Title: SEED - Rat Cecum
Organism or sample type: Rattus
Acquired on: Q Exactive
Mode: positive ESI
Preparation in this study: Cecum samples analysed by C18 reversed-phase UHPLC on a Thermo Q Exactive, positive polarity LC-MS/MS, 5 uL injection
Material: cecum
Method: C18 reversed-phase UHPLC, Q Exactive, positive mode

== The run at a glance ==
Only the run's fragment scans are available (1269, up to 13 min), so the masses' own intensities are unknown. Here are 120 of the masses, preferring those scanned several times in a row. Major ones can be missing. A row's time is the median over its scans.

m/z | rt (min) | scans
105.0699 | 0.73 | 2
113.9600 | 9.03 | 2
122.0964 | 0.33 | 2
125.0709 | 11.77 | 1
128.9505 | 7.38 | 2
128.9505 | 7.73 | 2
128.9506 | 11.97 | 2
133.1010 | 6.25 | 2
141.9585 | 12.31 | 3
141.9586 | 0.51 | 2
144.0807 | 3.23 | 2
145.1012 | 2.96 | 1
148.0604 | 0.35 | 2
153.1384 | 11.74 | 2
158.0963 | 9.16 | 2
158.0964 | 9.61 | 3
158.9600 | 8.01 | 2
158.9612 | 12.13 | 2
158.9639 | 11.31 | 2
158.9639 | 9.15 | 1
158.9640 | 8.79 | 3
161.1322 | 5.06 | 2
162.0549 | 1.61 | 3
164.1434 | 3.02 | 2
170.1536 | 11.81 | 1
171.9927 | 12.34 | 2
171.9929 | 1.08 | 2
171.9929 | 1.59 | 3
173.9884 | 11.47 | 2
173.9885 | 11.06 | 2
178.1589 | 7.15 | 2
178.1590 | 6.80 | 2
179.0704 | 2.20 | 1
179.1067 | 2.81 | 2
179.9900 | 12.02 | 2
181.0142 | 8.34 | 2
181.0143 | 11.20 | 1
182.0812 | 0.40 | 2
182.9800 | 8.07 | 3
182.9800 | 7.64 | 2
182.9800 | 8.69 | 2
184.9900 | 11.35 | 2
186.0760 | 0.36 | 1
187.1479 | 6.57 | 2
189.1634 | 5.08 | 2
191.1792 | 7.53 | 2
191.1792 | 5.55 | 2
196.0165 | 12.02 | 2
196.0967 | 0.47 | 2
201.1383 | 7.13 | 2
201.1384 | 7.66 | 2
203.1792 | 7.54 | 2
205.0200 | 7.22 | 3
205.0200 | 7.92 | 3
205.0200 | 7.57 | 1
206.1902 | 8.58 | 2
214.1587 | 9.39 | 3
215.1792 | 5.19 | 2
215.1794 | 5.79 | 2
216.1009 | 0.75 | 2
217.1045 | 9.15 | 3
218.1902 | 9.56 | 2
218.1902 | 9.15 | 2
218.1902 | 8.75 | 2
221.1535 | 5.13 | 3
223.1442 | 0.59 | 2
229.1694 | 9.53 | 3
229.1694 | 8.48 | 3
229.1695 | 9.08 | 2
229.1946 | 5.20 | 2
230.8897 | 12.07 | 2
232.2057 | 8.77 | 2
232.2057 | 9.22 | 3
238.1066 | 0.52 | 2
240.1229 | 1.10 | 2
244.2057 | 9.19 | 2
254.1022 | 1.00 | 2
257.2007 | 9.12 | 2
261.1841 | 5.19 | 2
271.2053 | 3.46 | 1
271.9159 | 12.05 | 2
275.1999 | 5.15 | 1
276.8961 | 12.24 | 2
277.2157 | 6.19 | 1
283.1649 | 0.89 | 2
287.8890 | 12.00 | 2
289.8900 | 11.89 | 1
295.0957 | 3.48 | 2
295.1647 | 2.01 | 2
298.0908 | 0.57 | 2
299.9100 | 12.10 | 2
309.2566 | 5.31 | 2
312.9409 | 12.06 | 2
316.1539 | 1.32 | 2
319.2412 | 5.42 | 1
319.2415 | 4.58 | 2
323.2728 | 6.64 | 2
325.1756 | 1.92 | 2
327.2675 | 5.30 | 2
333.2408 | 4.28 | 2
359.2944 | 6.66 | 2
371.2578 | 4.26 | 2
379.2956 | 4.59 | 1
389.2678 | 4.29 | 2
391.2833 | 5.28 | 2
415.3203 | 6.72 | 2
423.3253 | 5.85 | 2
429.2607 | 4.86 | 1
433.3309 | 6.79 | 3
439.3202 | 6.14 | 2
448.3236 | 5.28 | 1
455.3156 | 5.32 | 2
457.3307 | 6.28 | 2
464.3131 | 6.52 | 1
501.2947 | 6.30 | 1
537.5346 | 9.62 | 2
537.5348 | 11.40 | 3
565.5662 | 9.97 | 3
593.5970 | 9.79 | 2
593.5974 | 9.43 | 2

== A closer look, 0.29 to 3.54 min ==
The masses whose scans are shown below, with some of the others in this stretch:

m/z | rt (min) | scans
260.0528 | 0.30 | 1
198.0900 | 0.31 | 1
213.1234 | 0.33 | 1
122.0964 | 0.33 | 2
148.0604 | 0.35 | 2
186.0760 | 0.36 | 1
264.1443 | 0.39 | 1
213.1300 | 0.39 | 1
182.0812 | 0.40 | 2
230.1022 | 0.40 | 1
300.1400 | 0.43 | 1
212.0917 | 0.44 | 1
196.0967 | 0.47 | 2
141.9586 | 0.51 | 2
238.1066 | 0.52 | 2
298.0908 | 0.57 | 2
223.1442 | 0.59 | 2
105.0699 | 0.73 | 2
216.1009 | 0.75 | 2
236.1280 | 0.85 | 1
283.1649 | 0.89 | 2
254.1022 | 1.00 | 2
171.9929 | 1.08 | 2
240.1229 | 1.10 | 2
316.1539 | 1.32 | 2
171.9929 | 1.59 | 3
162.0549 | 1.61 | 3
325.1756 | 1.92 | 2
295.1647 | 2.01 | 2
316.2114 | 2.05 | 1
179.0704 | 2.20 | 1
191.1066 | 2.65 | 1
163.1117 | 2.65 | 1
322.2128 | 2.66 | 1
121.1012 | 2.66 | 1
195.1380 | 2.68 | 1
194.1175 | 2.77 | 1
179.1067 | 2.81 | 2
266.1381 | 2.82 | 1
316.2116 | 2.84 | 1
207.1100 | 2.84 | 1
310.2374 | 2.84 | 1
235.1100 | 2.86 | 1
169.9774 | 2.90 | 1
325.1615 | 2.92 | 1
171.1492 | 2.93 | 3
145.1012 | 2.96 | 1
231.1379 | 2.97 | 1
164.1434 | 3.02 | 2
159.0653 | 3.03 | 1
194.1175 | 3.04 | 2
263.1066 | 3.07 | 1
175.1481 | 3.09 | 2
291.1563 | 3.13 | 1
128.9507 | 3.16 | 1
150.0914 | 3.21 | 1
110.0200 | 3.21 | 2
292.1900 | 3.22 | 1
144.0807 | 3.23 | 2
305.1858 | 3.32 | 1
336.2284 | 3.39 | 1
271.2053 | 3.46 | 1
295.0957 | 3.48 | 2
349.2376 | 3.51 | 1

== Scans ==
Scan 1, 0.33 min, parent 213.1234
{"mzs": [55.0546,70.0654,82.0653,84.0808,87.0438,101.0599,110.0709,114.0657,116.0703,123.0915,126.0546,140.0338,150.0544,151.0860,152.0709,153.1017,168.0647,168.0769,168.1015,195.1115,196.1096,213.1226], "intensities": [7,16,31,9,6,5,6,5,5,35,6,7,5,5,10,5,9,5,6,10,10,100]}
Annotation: Tentative composition C10H17N2O3+. Confidence 0.78.
Fragment ions:
- 55.0546 = C4H7+
- 70.0654 = C4H8N+
- 82.0653 = C5H8N+
- 84.0808 = C5H10N+
- 87.0438 = C4H7O2+
- 101.0599 = C5H9O2+
- 116.0703 = C5H10NO2+
- 123.0915 = C7H11N2+
- 126.0546 = C6H8NO2+
- 140.0338 = C6H6NO3+
- 150.0544 = C8H8NO2+
- 151.0860 = C8H11N2O+
- 152.0709 = C8H10NO2+
- 153.1017 = C8H13N2O+
- 168.0647 = C8H10NO3+
- 168.1015 = C9H14NO2+
- 213.1226 = precursor

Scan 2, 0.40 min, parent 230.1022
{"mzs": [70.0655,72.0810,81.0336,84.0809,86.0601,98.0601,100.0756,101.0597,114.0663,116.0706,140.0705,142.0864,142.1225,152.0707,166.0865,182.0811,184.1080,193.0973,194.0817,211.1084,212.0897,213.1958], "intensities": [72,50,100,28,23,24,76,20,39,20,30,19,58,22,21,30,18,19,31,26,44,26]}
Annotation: The ion is C10H16NO5+. Confidence 0.99.
Fragment ions:
- 70.0655 = C4H8N+
- 72.0810 = C4H10N+
- 81.0336 = C5H5O+
- 84.0809 = C5H10N+
- 86.0601 = C4H8NO+
- 98.0601 = C5H8NO+
- 100.0756 = C5H10NO+
- 101.0597 = C5H9O2+
- 116.0706 = C5H10NO2+
- 140.0705 = C7H10NO2+
- 142.0864 = C7H12NO2+
- 142.1225 = C8H16NO+
- 152.0707 = C8H10NO2+
- 166.0865 = C9H12NO2+
- 182.0811 = C9H12NO3+
- 194.0817 = C10H12NO3+

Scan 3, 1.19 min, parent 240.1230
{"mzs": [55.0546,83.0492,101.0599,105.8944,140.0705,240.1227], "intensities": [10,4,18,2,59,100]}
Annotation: The ion is C12H18NO4+. Confidence 0.99.
Fragment ions:
- 55.0546 = C4H7+
- 83.0492 = C5H7O+
- 101.0599 = C5H9O2+
- 140.0705 = C7H10NO2+
- 240.1227 = precursor
Possible structures for C12H17NO4 [M+H]+ (probability):
- 0.17 CCc1c(O)c(=O)ccn1CCCCC(=O)O (in silico)
- 0.83 none of these

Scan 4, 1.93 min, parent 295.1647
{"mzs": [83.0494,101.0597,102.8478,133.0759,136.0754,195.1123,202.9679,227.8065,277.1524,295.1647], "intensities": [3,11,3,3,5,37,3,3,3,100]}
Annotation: The ion is C15H23N2O4+. Confidence 1.00.
Fragment ions:
- 83.0494 = C5H7O+
- 101.0597 = C5H9O2+
- 133.0759 = C8H9N2+
- 136.0754 = C8H10NO+
- 195.1123 = C10H15N2O2+
- 295.1647 = precursor

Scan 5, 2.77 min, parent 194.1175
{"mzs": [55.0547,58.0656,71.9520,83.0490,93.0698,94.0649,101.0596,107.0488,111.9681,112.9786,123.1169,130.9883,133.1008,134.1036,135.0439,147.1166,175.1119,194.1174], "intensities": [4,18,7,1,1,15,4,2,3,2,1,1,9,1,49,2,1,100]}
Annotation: The ion is C11H16NO2+. Confidence 1.00.
Fragment ions:
- 55.0547 = C4H7+
- 58.0656 = C3H8N+
- 94.0649 = C6H8N+
- 101.0596 = C5H9O2+
- 107.0488 = C7H7O+
- 133.1008 = C10H13+
- 135.0439 = C8H7O2+
- 194.1174 = precursor
Possible structures for C11H16NO2 [M]+ (probability):
- 0.18 (4-carboxyphenyl)methyl-trimethylazanium, C[N+](C)(C)Cc1ccc(C(=O)O)cc1
- 0.04 (3-carboxyphenyl)methyl-trimethylazanium, C[N+](C)(C)Cc1cccc(C(=O)O)c1
- 0.78 none of these

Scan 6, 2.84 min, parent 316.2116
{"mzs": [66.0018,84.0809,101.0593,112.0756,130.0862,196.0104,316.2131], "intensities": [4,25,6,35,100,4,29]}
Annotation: C16H30NO5+; most likely C16H29NO5 as [M+H]+. No structure assigned. Confidence 0.73.
Fragment ions:
- 84.0809 = C5H10N+
- 101.0593 = C5H9O2+
- 112.0756 = C6H10NO+
- 130.0862 = C6H12NO2+
- 316.2131 = precursor

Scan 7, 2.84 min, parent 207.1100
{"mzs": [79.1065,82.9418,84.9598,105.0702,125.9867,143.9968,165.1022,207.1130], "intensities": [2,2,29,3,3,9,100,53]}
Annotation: C11H15N2O2+; most likely C11H14N2O2 as [M+H]+. No structure assigned. Confidence 0.86.
Fragment ions:
- 165.1022 = C9H13N2O+
- 207.1130 = precursor

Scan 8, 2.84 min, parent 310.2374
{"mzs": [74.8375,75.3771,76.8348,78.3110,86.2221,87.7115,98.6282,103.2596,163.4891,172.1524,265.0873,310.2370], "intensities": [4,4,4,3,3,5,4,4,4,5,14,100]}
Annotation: Tentative composition C18H32NO3+. This scan alone may not settle the call.

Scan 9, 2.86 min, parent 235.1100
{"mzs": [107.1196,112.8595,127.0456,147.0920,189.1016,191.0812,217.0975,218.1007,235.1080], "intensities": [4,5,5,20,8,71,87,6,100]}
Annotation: C12H15N2O3+; most likely C12H14N2O3 as [M+H]+. No structure assigned. Confidence 0.86.
Fragment ions:
- 147.0920 = C9H11N2+
- 189.1016 = C11H13N2O+
- 191.0812 = C10H11N2O2+
- 217.0975 = C12H13N2O2+
- 235.1080 = precursor

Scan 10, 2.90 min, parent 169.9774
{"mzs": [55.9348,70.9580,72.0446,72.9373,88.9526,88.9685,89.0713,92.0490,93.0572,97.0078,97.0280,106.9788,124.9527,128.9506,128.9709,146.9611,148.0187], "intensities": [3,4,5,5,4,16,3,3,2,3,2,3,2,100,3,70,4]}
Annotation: Reads as inorganic or metal-containing ion. Confidence 0.80.

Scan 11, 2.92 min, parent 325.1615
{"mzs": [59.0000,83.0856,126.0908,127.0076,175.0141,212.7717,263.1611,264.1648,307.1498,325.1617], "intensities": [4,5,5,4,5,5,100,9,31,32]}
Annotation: The ion is C15H26NaO6+. This scan alone may not settle the call. Confidence 0.91.
Fragment ions:
- 83.0856 = C6H11+
- 263.1611 = C14H24NaO3+
- 325.1617 = precursor

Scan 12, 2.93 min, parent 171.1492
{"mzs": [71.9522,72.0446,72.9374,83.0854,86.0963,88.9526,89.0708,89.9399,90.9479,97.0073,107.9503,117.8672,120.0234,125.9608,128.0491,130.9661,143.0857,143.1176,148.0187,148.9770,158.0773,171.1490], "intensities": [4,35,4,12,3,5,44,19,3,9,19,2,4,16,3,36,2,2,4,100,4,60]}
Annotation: Tentative composition C9H19N2O+. Much of the strong signal is not assigned to this ion.

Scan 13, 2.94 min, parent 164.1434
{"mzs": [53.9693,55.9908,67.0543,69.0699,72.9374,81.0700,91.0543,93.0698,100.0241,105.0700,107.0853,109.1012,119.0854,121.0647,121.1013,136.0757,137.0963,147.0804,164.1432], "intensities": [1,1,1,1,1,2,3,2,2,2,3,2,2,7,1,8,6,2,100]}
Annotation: Tentative composition C11H18N+. This scan alone may not settle the call.

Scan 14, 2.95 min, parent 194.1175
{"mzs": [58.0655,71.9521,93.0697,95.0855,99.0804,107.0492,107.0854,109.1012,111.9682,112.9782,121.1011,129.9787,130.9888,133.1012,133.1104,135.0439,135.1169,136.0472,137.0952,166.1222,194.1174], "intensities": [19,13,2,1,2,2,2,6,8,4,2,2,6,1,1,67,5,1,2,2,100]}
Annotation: C11H16NO2+; most likely C11H16NO2 as [M]+. No structure assigned. Confidence 0.79.
Fragment ions:
- 58.0655 = C3H8N+
- 109.1012 = C8H13+
- 135.0439 = C8H7O2+
- 135.1169 = C10H15+
- 194.1174 = precursor
Possible structures for C11H16NO2 [M]+ (probability):
- 0.48 (4-carboxyphenyl)methyl-trimethylazanium, C[N+](C)(C)Cc1ccc(C(=O)O)cc1
- 0.03 (3-carboxyphenyl)methyl-trimethylazanium, C[N+](C)(C)Cc1cccc(C(=O)O)c1
- 0.49 none of these

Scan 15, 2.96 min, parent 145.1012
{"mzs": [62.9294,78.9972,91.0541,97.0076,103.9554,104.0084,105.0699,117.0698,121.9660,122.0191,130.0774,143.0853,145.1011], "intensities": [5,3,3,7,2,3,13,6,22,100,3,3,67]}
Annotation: The ion is C11H13+. Possibly formed in the source. Much of the strong signal is not assigned to this ion.

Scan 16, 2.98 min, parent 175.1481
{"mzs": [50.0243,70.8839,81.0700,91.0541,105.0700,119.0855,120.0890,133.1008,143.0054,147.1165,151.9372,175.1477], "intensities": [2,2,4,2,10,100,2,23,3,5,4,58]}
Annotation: The ion is C13H19+. Confidence 1.00.
Fragment ions:
- 105.0700 = C8H9+
- 119.0855 = C9H11+
- 133.1008 = C10H13+
- 147.1165 = C11H15+
- 175.1477 = precursor

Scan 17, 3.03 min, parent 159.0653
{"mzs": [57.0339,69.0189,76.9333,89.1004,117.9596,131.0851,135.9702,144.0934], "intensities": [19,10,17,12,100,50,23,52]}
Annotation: Tentative composition C7H11O4+. This scan alone may not settle the call.

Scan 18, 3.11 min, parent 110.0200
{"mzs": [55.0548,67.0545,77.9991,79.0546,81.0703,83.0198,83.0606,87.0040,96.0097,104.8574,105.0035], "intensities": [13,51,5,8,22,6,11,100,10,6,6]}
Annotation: Reads as inorganic or metal-containing ion. This scan alone may not settle the call. Confidence 0.90.

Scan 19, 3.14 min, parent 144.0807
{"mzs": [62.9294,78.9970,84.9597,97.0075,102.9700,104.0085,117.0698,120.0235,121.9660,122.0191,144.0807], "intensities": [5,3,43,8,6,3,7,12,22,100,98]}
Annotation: Tentative composition C10H10N+. Another ion of the same compound would help confirm this. Much of the strong signal is not assigned to this ion.

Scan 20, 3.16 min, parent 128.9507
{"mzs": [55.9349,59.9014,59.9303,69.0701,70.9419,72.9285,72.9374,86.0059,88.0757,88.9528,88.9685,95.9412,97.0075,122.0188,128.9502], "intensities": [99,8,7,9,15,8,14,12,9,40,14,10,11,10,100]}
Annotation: Reads as inorganic or metal-containing ion. Confidence 0.80.

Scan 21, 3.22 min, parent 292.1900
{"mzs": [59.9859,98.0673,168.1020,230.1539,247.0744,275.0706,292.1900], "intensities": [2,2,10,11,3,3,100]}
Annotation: C17H26NO3+; most likely C17H25NO3 as [M+H]+. No structure assigned. This scan alone may not settle the call. Confidence 0.80.
Fragment ions:
- 168.1020 = C9H14NO2+
- 230.1539 = C15H20NO+
- 292.1900 = precursor

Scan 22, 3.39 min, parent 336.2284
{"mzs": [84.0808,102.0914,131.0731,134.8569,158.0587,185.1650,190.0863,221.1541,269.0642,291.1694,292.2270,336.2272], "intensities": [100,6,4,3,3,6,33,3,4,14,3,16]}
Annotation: Fragments with one fitting formula: 102.0914 C5H12NO+, 84.0808 C5H10N+. Candidate ion formulas, none certain: C18H30N3O3+ 0.43. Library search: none.

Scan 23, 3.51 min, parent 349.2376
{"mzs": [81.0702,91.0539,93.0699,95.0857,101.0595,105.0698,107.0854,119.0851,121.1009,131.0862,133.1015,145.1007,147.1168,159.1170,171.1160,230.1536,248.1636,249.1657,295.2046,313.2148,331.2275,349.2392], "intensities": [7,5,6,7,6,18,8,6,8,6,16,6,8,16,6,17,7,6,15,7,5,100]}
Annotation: The ion is C21H33O4+. Confidence 1.00.
Fragment ions:
- 81.0702 = C6H9+
- 91.0539 = C7H7+
- 93.0699 = C7H9+
- 95.0857 = C7H11+
- 101.0595 = C5H9O2+
- 105.0698 = C8H9+
- 107.0854 = C8H11+
- 119.0851 = C9H11+
- 121.1009 = C9H13+
- 131.0862 = C10H11+
- 133.1015 = C10H13+
- 145.1007 = C11H13+
- 147.1168 = C11H15+
- 159.1170 = C12H15+
- 171.1160 = C13H15+
- 295.2046 = C21H27O+
- 313.2148 = C21H29O2+
- 331.2275 = C21H31O3+
- 349.2392 = precursor
Possible structures (probability):
- 0.41 Alfadolone, CC12CC(=O)C3C(CCC4CC(O)CCC43C)C1CCC2C(=O)CO as [M+H]+
- 0.15 CC(=O)C1(O)CCC2C3CCC4CC(O)CCC4(C)C3C(=O)CC21C as [M+H]+
- 0.05 CC12CCC(O)CC1CCC1C2C(O)CC2(C)C1CCC2(O)C(=O)CO as [M+H-H2O]+
- 0.04 CC1(O)OC2OC3CC24C(CCC14)C1CCC2CC(O)CCC2(C)C31 as [M+H]+
- 0.04 CC12CCC(O)CC1CCC1C2CCC2(C)C1CC1OC12C(=O)CO as [M+H]+
- 0.31 none of these

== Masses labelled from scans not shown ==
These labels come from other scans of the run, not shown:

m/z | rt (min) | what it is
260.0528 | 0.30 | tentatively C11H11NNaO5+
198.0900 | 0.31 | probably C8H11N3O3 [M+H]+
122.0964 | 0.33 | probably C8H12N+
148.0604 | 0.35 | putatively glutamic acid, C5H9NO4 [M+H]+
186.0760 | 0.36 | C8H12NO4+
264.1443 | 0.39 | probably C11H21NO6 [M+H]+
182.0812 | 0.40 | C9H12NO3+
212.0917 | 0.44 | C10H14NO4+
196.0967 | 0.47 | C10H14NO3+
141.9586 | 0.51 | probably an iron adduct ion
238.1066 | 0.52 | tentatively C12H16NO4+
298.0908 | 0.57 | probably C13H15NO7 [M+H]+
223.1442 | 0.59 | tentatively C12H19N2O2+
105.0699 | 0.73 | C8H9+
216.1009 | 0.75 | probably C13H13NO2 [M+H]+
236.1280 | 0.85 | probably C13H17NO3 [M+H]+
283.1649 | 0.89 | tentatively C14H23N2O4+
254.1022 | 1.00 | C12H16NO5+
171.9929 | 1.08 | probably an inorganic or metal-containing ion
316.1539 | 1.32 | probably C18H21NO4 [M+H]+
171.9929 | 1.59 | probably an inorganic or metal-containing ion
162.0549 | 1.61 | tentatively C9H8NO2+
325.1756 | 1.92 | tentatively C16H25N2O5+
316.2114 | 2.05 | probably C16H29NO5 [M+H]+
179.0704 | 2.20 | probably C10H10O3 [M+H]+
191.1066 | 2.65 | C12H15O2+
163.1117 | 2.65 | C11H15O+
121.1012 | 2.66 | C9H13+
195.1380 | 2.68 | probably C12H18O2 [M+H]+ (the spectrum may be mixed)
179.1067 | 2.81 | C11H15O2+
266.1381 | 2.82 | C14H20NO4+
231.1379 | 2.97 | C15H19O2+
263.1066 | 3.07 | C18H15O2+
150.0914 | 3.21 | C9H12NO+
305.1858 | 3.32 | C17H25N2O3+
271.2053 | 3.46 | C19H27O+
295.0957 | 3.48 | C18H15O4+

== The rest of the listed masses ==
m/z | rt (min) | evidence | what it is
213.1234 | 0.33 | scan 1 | tentatively C10H17N2O3+
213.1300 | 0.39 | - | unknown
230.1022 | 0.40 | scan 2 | C10H16NO5+
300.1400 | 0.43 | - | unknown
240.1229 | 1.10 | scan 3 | C12H18NO4+
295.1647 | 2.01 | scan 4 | C15H23N2O4+
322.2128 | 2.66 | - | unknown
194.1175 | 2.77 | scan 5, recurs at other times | C11H16NO2+ (perhaps background, or a peak's tail)
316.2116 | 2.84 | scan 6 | probably C16H29NO5 [M+H]+
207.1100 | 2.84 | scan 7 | probably C11H14N2O2 [M+H]+
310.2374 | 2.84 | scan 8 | tentatively C18H32NO3+
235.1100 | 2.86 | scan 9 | probably C12H14N2O3 [M+H]+
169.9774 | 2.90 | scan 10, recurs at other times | probably an inorganic or metal-containing ion (perhaps background, or a peak's tail)
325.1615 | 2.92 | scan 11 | probably C15H26NaO6+
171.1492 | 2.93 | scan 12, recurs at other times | tentatively C9H19N2O+ (the spectrum may be mixed) (perhaps background, or a peak's tail)
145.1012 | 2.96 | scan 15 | probably C11H13+ (the spectrum may be mixed)
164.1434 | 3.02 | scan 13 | tentatively C11H18N+
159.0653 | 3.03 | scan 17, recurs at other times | tentatively C7H11O4+ (perhaps background, or a peak's tail)
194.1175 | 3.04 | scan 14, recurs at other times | probably C11H16NO2 [M]+ (perhaps background, or a peak's tail)
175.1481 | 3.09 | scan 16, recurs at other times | C13H19+ (perhaps background, or a peak's tail)
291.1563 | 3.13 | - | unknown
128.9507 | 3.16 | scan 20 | probably an inorganic or metal-containing ion
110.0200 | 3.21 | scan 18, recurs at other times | probably an inorganic or metal-containing ion (perhaps background, or a peak's tail)
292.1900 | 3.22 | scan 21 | probably C17H25NO3 [M+H]+
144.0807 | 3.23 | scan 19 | tentatively C10H10N+ (the spectrum may be mixed)
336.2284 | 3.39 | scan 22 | unknown
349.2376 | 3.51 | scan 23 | C21H33O4+